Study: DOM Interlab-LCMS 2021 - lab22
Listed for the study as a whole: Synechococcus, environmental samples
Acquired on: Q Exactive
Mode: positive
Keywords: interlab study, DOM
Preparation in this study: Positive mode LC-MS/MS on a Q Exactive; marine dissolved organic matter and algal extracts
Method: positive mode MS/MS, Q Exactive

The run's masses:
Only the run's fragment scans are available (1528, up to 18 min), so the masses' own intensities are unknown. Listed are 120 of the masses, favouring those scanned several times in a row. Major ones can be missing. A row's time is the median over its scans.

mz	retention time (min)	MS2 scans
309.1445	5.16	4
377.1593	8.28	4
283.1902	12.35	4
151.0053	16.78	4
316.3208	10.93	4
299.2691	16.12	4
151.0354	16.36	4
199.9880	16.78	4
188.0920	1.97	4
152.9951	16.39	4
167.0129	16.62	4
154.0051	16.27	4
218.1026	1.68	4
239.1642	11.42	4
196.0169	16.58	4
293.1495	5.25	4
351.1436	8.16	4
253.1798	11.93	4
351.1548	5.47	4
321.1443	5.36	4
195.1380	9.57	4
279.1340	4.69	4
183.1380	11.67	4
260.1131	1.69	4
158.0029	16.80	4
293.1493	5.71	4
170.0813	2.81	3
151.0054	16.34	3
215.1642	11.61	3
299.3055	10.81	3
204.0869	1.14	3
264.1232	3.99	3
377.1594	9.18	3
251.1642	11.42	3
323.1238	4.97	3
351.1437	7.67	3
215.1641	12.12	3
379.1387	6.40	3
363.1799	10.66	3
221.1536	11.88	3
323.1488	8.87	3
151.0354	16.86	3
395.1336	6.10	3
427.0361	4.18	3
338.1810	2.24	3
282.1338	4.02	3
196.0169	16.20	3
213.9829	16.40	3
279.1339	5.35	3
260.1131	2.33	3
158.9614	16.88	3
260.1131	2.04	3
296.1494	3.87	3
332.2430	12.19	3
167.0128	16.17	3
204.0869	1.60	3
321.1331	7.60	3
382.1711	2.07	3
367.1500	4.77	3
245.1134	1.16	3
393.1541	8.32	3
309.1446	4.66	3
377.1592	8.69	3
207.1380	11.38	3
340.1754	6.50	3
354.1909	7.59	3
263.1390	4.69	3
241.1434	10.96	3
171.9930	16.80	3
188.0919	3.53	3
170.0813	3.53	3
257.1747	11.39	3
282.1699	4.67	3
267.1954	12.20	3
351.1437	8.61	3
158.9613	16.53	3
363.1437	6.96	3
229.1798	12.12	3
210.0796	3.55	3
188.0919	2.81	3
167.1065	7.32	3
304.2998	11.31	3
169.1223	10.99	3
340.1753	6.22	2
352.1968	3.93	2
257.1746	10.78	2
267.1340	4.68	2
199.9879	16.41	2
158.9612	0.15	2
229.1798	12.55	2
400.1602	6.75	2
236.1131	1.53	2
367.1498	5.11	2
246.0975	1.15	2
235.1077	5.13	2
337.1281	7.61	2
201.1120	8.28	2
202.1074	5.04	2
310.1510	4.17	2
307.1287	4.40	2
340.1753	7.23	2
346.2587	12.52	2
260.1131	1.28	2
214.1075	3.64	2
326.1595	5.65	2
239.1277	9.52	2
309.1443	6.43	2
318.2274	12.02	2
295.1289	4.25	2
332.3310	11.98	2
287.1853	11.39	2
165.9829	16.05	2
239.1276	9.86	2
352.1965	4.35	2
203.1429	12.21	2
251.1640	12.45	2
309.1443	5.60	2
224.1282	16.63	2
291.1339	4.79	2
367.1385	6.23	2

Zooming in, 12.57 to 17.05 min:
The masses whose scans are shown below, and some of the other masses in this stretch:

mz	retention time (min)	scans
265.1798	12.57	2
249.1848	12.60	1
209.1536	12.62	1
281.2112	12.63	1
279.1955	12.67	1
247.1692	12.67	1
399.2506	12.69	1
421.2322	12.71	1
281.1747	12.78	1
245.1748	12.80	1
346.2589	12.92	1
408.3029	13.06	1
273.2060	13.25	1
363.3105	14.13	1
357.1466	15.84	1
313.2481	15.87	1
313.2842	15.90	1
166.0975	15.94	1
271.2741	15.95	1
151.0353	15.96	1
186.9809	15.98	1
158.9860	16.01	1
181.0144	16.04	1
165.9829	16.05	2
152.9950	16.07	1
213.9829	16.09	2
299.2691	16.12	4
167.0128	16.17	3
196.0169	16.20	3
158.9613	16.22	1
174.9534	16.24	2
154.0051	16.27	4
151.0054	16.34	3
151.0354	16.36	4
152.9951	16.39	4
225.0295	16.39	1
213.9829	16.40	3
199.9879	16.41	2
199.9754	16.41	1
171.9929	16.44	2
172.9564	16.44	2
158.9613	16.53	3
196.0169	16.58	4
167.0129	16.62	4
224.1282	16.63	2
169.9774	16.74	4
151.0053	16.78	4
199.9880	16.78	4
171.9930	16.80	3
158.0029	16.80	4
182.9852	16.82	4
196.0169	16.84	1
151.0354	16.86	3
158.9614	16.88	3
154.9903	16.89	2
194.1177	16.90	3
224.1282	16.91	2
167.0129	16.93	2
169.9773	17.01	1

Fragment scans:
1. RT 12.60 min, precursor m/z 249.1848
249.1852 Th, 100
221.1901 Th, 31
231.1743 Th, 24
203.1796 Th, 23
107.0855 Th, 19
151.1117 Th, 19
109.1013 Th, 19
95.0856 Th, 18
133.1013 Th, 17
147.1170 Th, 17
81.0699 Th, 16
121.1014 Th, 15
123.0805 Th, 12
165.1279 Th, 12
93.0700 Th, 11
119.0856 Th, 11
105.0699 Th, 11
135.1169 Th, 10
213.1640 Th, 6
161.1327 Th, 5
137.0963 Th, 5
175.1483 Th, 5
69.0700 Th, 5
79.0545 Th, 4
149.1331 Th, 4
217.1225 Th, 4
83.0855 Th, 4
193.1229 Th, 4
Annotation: Ion formula C16H25O2+; adduct and structure open.
Annotated peaks: 69.0700 = C5H9+ | 79.0545 = C6H7+ | 81.0699 = C6H9+ | 83.0855 = C6H11+ | 93.0700 = C7H9+ | 95.0856 = C7H11+ | 105.0699 = C8H9+ | 107.0855 = C8H11+ | 109.1013 = C8H13+ | 119.0856 = C9H11+ | 121.1014 = C9H13+ | 123.0805 = C8H11O+ | 133.1013 = C10H13+ | 135.1169 = C10H15+ | 137.0963 = C9H13O+ | 147.1170 = C11H15+ | 149.1331 = C11H17+ | 151.1117 = C10H15O+ loss of C6H10O | 161.1327 = C12H17+ loss of C4H8O2 | 165.1279 = C11H17O+ loss of C5H8O | 175.1483 = C13H19+ loss of C3H6O2 | 193.1229 = C12H17O2+ loss of C4H8 | 203.1796 = C15H23+ loss of CH2O2 | 213.1640 = C16H21+ loss of 2 H2O | 221.1901 = C15H25O+ loss of CO | 231.1743 = C16H23O+ loss of H2O | 249.1852 = C16H25O2+ (precursor)

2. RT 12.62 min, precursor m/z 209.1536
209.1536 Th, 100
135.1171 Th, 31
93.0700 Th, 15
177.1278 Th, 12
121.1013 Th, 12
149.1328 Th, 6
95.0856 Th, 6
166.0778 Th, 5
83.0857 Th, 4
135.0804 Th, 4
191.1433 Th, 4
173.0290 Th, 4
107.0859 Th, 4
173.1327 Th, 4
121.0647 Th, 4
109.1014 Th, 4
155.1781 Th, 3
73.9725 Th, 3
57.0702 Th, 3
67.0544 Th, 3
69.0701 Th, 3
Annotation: Likely the lipid FA 12:3 methyl ester (C13H20O2, [M+H]+).
Annotated peaks: 57.0702 = C4H9+ | 67.0544 = C5H7+ | 69.0701 = C5H9+ | 83.0857 = C6H11+ | 93.0700 = C7H9+ | 95.0856 = C7H11+ | 107.0859 = C8H11+ | 109.1014 = C8H13+ | 121.0647 = C8H9O+ loss of C5H12O | 121.1013 = C9H13+ loss of C4H8O2 | 135.0804 = C9H11O+ loss of C4H10O | 135.1171 = C10H15+ loss of C3H6O2 | 149.1328 = C11H17+ loss of C2H4O2 | 173.1327 = C13H17+ loss of 2 H2O | 177.1278 = C12H17O+ loss of CH4O | 191.1433 = C13H19O+ loss of H2O | 209.1536 = C13H21O2+ (precursor)

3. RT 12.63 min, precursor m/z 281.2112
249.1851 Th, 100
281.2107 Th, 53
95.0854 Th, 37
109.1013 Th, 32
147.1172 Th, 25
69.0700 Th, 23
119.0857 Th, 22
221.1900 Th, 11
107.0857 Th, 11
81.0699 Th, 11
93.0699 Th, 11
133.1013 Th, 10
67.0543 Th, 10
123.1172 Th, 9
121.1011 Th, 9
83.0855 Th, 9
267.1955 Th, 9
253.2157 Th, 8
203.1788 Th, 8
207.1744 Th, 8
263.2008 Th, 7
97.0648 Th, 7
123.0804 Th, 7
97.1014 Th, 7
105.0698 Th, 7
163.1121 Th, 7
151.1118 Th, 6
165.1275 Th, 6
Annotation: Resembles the [M+H]+ spectrum of Methyl jasmonate (CCC=CCC1C(=O)CCC1CC(=O)OC, m/z 225.1485); the precursor differs by +C4H8. So [M+H]+ of C17H28O3. Treat the relationship as a lead only.
Annotated peaks: 67.0543 = C5H7+ | 69.0700 = C5H9+ | 81.0699 = C6H9+ | 83.0855 = C6H11+ | 93.0699 = C7H9+ | 95.0854 = C7H11+ | 97.0648 = C6H9O+ | 105.0698 = C8H9+ | 107.0857 = C8H11+ | 109.1013 = C8H13+ | 119.0857 = C9H11+ | 121.1011 = C9H13+ | 123.0804 = C8H11O+ | 123.1172 = C9H15+ | 133.1013 = C10H13+ | 147.1172 = C11H15+ | 151.1118 = C10H15O+ | 165.1275 = C11H17O+ | 203.1788 = C15H23+ loss of C2H6O3 | 207.1744 = C14H23O+ loss of C3H6O2 | 221.1900 = C15H25O+ loss of C2H4O2 | 249.1851 = C16H25O2+ loss of CH4O | 263.2008 = C17H27O2+ loss of H2O | 281.2107 = C17H29O3+ (precursor)

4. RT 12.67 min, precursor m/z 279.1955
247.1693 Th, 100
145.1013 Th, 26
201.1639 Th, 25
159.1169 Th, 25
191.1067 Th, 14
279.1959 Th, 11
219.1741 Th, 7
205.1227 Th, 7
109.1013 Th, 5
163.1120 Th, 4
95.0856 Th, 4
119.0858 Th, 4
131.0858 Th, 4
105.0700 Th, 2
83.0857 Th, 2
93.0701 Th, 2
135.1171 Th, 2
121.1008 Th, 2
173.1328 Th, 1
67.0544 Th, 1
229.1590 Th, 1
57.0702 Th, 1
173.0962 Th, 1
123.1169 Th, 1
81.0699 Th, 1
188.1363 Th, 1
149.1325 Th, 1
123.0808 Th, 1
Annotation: Ion formula C17H27O3+; adduct and structure open.
Annotated peaks: 95.0856 = C7H11+ | 109.1013 = C8H13+ | 119.0858 = C9H11+ | 131.0858 = C10H11+ | 145.1013 = C11H13+ | 159.1169 = C12H15+ | 163.1120 = C11H15O+ | 191.1067 = C12H15O2+ loss of C5H12O | 201.1639 = C15H21+ loss of C2H6O3 | 205.1227 = C13H17O2+ loss of C4H10O | 219.1741 = C15H23O+ loss of C2H4O2 | 247.1693 = C16H23O2+ loss of CH4O | 279.1959 = C17H27O3+ (precursor)

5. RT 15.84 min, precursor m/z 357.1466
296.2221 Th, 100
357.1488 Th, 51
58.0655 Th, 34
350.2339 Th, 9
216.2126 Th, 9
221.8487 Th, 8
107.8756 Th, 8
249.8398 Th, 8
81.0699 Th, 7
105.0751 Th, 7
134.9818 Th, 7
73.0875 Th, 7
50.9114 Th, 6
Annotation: By mass alone: 81.0699 C6H9+, 58.0655 C3H8N+. No confident formula. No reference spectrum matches.

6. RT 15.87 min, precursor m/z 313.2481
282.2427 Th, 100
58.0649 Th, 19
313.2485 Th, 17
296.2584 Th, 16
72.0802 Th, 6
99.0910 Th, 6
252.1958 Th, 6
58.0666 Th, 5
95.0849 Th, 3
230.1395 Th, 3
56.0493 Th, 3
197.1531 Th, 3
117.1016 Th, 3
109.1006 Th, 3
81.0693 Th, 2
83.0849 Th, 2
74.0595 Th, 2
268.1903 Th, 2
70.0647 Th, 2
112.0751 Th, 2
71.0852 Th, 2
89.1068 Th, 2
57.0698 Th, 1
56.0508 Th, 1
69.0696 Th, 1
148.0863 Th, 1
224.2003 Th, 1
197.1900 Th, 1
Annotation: By mass alone: 72.0802 C4H10N+, 58.0649 C3H8N+. Formula candidates: C17H33N2O3+ 0.46. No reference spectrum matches.

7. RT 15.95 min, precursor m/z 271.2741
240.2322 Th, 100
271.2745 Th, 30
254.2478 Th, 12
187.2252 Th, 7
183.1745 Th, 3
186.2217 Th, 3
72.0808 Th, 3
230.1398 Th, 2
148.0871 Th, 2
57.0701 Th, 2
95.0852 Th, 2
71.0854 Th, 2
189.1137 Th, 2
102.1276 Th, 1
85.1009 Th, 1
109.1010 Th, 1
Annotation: Likely formula C16H34N2O ([M+H]+, ion C16H35N2O+).
Annotated peaks: 240.2322 = C15H30NO+ loss of CH5N | 254.2478 = C16H32NO+ loss of NH3 | 271.2745 = C16H35N2O+ (precursor)

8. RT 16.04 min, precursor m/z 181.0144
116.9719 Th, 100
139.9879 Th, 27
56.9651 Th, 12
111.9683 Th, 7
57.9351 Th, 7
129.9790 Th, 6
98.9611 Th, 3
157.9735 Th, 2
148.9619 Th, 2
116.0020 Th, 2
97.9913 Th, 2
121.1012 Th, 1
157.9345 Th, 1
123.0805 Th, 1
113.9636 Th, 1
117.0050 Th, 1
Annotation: Reads as inorganic or metal-containing ion.

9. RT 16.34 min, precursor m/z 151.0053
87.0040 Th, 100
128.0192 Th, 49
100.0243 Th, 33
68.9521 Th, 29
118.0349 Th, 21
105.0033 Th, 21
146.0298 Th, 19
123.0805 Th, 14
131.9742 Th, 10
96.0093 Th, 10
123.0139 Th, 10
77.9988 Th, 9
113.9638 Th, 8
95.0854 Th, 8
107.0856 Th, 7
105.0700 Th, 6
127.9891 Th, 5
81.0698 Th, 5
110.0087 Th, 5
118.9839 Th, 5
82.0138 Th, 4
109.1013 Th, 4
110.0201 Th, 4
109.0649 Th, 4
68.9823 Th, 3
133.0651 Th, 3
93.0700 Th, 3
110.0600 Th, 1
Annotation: No confident formula. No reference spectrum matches.

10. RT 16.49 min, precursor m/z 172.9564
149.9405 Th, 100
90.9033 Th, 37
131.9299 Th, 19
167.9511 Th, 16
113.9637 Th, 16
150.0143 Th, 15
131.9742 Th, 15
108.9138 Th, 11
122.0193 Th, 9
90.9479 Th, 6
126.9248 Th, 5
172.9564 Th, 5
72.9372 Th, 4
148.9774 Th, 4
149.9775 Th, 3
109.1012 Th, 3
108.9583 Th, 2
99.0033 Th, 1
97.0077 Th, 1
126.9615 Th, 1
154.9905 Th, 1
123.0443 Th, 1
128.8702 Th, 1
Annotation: Reads as inorganic or metal-containing ion.

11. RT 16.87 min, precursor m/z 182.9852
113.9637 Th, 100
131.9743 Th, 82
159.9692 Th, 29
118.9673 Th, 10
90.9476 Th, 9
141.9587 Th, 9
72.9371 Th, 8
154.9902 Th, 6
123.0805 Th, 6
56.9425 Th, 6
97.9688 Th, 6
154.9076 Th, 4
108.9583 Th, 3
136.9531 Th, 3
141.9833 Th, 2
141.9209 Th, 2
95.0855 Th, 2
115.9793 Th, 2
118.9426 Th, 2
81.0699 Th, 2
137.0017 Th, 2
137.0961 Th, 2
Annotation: Reads as inorganic or metal-containing ion.

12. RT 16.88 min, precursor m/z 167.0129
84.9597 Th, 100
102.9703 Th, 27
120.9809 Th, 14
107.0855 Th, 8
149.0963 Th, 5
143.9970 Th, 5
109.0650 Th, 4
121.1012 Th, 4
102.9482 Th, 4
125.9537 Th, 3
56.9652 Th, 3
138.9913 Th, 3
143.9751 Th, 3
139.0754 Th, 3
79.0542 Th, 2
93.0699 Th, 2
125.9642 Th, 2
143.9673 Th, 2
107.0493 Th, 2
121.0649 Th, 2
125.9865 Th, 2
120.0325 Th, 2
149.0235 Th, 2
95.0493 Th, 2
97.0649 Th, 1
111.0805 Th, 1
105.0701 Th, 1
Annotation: Reads as inorganic or metal-containing ion.

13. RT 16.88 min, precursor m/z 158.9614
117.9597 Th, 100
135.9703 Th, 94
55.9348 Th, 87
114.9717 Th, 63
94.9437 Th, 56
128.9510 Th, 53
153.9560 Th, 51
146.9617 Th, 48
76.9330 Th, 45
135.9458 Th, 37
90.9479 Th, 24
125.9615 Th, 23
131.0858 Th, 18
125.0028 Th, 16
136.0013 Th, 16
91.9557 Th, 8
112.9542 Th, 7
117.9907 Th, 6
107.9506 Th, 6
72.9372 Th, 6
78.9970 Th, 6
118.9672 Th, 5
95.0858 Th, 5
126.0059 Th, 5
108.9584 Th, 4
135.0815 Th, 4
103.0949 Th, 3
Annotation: Reads as salt cluster ion.

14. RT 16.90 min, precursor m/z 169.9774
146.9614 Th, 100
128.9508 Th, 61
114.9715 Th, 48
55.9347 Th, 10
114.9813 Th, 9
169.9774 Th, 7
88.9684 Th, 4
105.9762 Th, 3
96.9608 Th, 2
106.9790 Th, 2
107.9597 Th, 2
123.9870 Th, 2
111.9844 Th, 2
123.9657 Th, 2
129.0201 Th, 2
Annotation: Reads as inorganic or metal-containing ion.

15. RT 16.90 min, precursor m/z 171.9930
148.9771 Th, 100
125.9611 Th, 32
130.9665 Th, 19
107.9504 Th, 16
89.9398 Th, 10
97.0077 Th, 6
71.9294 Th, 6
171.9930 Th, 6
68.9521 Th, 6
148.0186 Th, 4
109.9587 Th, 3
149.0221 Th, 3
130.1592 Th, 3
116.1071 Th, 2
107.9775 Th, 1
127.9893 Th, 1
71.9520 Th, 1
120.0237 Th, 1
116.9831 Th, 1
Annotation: Reads as inorganic or metal-containing ion.

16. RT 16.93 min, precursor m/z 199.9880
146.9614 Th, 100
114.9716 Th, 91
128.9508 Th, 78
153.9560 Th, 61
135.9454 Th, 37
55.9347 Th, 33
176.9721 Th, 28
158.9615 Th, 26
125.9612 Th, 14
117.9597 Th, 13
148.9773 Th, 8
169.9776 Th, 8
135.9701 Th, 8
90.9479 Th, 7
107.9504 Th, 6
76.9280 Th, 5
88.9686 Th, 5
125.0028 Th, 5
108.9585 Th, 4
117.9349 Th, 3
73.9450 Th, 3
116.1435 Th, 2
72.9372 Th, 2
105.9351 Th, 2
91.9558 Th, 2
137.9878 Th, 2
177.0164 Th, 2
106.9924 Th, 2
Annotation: Reads as inorganic or metal-containing ion.

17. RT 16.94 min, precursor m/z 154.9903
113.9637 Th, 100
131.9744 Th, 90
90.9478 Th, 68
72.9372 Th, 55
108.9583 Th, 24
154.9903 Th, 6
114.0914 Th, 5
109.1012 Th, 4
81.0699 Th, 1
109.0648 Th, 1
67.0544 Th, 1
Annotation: Reads as inorganic or metal-containing ion.

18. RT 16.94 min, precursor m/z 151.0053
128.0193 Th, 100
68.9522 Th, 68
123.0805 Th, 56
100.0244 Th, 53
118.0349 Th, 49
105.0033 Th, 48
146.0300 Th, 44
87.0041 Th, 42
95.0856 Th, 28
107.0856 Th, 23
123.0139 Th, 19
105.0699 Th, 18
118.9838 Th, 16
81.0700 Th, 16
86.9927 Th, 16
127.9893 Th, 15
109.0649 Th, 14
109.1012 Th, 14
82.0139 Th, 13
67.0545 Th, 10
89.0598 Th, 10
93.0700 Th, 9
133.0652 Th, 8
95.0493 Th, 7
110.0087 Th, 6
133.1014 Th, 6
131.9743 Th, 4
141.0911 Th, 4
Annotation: No confident formula. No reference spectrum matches.

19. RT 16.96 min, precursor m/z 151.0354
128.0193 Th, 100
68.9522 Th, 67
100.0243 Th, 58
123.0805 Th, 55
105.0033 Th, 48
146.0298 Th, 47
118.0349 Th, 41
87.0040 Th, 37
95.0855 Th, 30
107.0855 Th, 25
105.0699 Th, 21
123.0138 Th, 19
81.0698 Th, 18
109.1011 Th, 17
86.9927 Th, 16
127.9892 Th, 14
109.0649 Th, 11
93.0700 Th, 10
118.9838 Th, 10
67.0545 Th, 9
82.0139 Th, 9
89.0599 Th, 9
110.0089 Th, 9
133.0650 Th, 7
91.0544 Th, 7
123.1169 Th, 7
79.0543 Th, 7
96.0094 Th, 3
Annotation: By mass alone: 79.0543 C6H7+, 67.0545 C5H7+. No confident formula. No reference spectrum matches.

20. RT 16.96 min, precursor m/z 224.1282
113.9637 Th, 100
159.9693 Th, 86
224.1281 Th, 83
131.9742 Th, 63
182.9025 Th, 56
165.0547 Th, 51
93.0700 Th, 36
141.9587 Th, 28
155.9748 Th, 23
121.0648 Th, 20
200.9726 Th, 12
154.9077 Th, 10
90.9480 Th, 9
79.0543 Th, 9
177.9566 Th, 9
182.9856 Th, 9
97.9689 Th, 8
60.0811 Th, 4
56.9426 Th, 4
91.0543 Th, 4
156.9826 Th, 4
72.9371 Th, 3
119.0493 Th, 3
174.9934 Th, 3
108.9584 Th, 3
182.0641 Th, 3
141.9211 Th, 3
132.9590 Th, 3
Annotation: Best ion formula, uncertain: C12H18NO3+. The call may need more than this one scan. Much of the strong signal is not assigned to this ion.

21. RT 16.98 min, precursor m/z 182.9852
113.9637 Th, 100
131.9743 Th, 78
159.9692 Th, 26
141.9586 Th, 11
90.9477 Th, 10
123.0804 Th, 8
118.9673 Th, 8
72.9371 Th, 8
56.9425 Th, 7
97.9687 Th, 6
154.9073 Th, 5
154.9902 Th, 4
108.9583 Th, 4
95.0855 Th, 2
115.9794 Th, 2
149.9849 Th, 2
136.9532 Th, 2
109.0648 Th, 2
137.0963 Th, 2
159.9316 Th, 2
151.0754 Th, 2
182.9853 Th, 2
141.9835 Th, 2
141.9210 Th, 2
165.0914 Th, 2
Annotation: Reads as inorganic or metal-containing ion.

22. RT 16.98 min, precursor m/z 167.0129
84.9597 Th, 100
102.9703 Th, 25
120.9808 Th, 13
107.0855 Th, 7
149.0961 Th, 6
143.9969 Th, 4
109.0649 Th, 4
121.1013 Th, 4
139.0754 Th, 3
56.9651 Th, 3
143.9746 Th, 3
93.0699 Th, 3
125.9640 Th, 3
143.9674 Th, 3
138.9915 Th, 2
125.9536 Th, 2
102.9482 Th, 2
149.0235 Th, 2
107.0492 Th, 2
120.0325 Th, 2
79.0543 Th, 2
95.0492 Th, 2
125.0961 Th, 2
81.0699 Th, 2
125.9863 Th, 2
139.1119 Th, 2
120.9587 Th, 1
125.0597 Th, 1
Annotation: Reads as inorganic or metal-containing ion.

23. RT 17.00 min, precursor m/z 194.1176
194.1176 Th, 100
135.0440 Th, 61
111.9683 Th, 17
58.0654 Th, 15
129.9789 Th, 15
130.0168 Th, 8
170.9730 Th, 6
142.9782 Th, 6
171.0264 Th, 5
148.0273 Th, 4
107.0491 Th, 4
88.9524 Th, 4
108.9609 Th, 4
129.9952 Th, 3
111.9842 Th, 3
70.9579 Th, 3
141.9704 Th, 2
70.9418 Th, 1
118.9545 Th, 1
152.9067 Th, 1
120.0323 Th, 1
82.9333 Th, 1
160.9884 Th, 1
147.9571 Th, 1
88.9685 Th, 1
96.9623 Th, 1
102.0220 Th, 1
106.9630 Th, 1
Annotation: Likely formula C11H15NO2 ([M+H]+, ion C11H16NO2+). This scan alone may not settle the call.
Annotated peaks: 58.0654 = C3H8N+ | 107.0491 = C7H7O+ loss of C4H9NO | 135.0440 = C8H7O2+ loss of C3H9N | 194.1176 = C11H16NO2+ (precursor)

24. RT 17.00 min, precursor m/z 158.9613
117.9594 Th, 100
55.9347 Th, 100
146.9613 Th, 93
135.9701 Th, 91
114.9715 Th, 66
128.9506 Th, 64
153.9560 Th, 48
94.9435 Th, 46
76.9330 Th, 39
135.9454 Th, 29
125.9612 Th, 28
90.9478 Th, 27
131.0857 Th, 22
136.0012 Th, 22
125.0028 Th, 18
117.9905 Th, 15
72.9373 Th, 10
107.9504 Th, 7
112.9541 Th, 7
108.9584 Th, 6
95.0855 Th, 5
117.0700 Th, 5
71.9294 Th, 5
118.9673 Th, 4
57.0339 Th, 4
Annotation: Reads as salt cluster ion. This scan alone may not settle the call.

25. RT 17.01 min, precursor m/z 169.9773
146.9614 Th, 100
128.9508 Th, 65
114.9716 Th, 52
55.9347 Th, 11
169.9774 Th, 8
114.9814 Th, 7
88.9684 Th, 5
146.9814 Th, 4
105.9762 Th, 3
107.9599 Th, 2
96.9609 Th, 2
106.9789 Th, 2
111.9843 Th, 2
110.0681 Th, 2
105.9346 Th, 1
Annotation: Reads as inorganic or metal-containing ion.

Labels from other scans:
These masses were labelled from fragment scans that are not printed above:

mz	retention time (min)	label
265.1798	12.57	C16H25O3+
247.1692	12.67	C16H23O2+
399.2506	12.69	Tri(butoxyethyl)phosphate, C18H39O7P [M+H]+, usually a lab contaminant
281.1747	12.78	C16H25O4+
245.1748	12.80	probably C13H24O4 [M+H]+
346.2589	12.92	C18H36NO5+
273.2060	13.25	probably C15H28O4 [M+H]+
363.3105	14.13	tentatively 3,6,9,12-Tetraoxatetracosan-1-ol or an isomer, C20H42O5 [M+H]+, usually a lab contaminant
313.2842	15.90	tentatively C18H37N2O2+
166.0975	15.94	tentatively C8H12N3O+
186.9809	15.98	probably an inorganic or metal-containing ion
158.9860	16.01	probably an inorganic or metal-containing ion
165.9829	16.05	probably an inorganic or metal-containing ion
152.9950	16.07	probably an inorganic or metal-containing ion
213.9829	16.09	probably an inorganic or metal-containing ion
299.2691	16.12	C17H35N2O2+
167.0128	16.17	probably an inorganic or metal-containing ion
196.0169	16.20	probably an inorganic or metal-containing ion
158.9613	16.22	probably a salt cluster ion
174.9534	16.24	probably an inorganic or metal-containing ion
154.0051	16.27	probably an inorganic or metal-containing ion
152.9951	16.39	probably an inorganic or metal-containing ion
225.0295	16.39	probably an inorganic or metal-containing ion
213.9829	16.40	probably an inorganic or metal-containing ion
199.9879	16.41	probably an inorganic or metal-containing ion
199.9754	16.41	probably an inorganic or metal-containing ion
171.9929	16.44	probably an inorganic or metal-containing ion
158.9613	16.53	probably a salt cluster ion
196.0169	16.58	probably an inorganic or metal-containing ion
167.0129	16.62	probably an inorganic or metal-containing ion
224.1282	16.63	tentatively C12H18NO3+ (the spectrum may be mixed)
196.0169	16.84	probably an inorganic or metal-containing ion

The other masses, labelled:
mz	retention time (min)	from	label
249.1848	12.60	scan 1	C16H25O2+
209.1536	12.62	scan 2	likely FA 12:3 methyl ester, C13H20O2 [M+H]+
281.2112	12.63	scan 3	probably C17H28O3 [M+H]+
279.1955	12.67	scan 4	C17H27O3+
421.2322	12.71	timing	probably [M+Na]+ of the molecule that gives 399.2506 (Tri(butoxyethyl)phosphate), usually a lab contaminant
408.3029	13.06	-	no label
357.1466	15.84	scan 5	no label
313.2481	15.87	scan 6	no label
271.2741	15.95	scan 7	probably C16H34N2O [M+H]+
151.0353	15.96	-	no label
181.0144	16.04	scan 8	probably an inorganic or metal-containing ion
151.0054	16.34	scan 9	no label
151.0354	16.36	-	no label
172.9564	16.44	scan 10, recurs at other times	probably an inorganic or metal-containing ion (perhaps background, or a peak's tail)
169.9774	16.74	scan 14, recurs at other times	probably an inorganic or metal-containing ion (perhaps background, or a peak's tail)
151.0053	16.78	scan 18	no label
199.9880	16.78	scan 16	probably an inorganic or metal-containing ion
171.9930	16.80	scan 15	probably an inorganic or metal-containing ion
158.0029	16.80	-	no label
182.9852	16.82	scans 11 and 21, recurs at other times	probably an inorganic or metal-containing ion (perhaps background, or a peak's tail)
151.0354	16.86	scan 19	no label
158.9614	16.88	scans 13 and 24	probably a salt cluster ion
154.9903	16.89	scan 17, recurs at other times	probably an inorganic or metal-containing ion (perhaps background, or a peak's tail)
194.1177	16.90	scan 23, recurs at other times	probably C11H15NO2 [M+H]+ (perhaps background, or a peak's tail)
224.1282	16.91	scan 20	tentatively C12H18NO3+ (the spectrum may be mixed)
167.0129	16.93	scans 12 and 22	probably an inorganic or metal-containing ion
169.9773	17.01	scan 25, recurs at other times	probably an inorganic or metal-containing ion (perhaps background, or a peak's tail)

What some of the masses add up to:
- At 12.69 min, 2 masses probably come from one molecule, Tri(butoxyethyl)phosphate (C18H39O7P), usually a lab contaminant: 399.2506 [M+H]+ and 421.2322 [M+Na]+.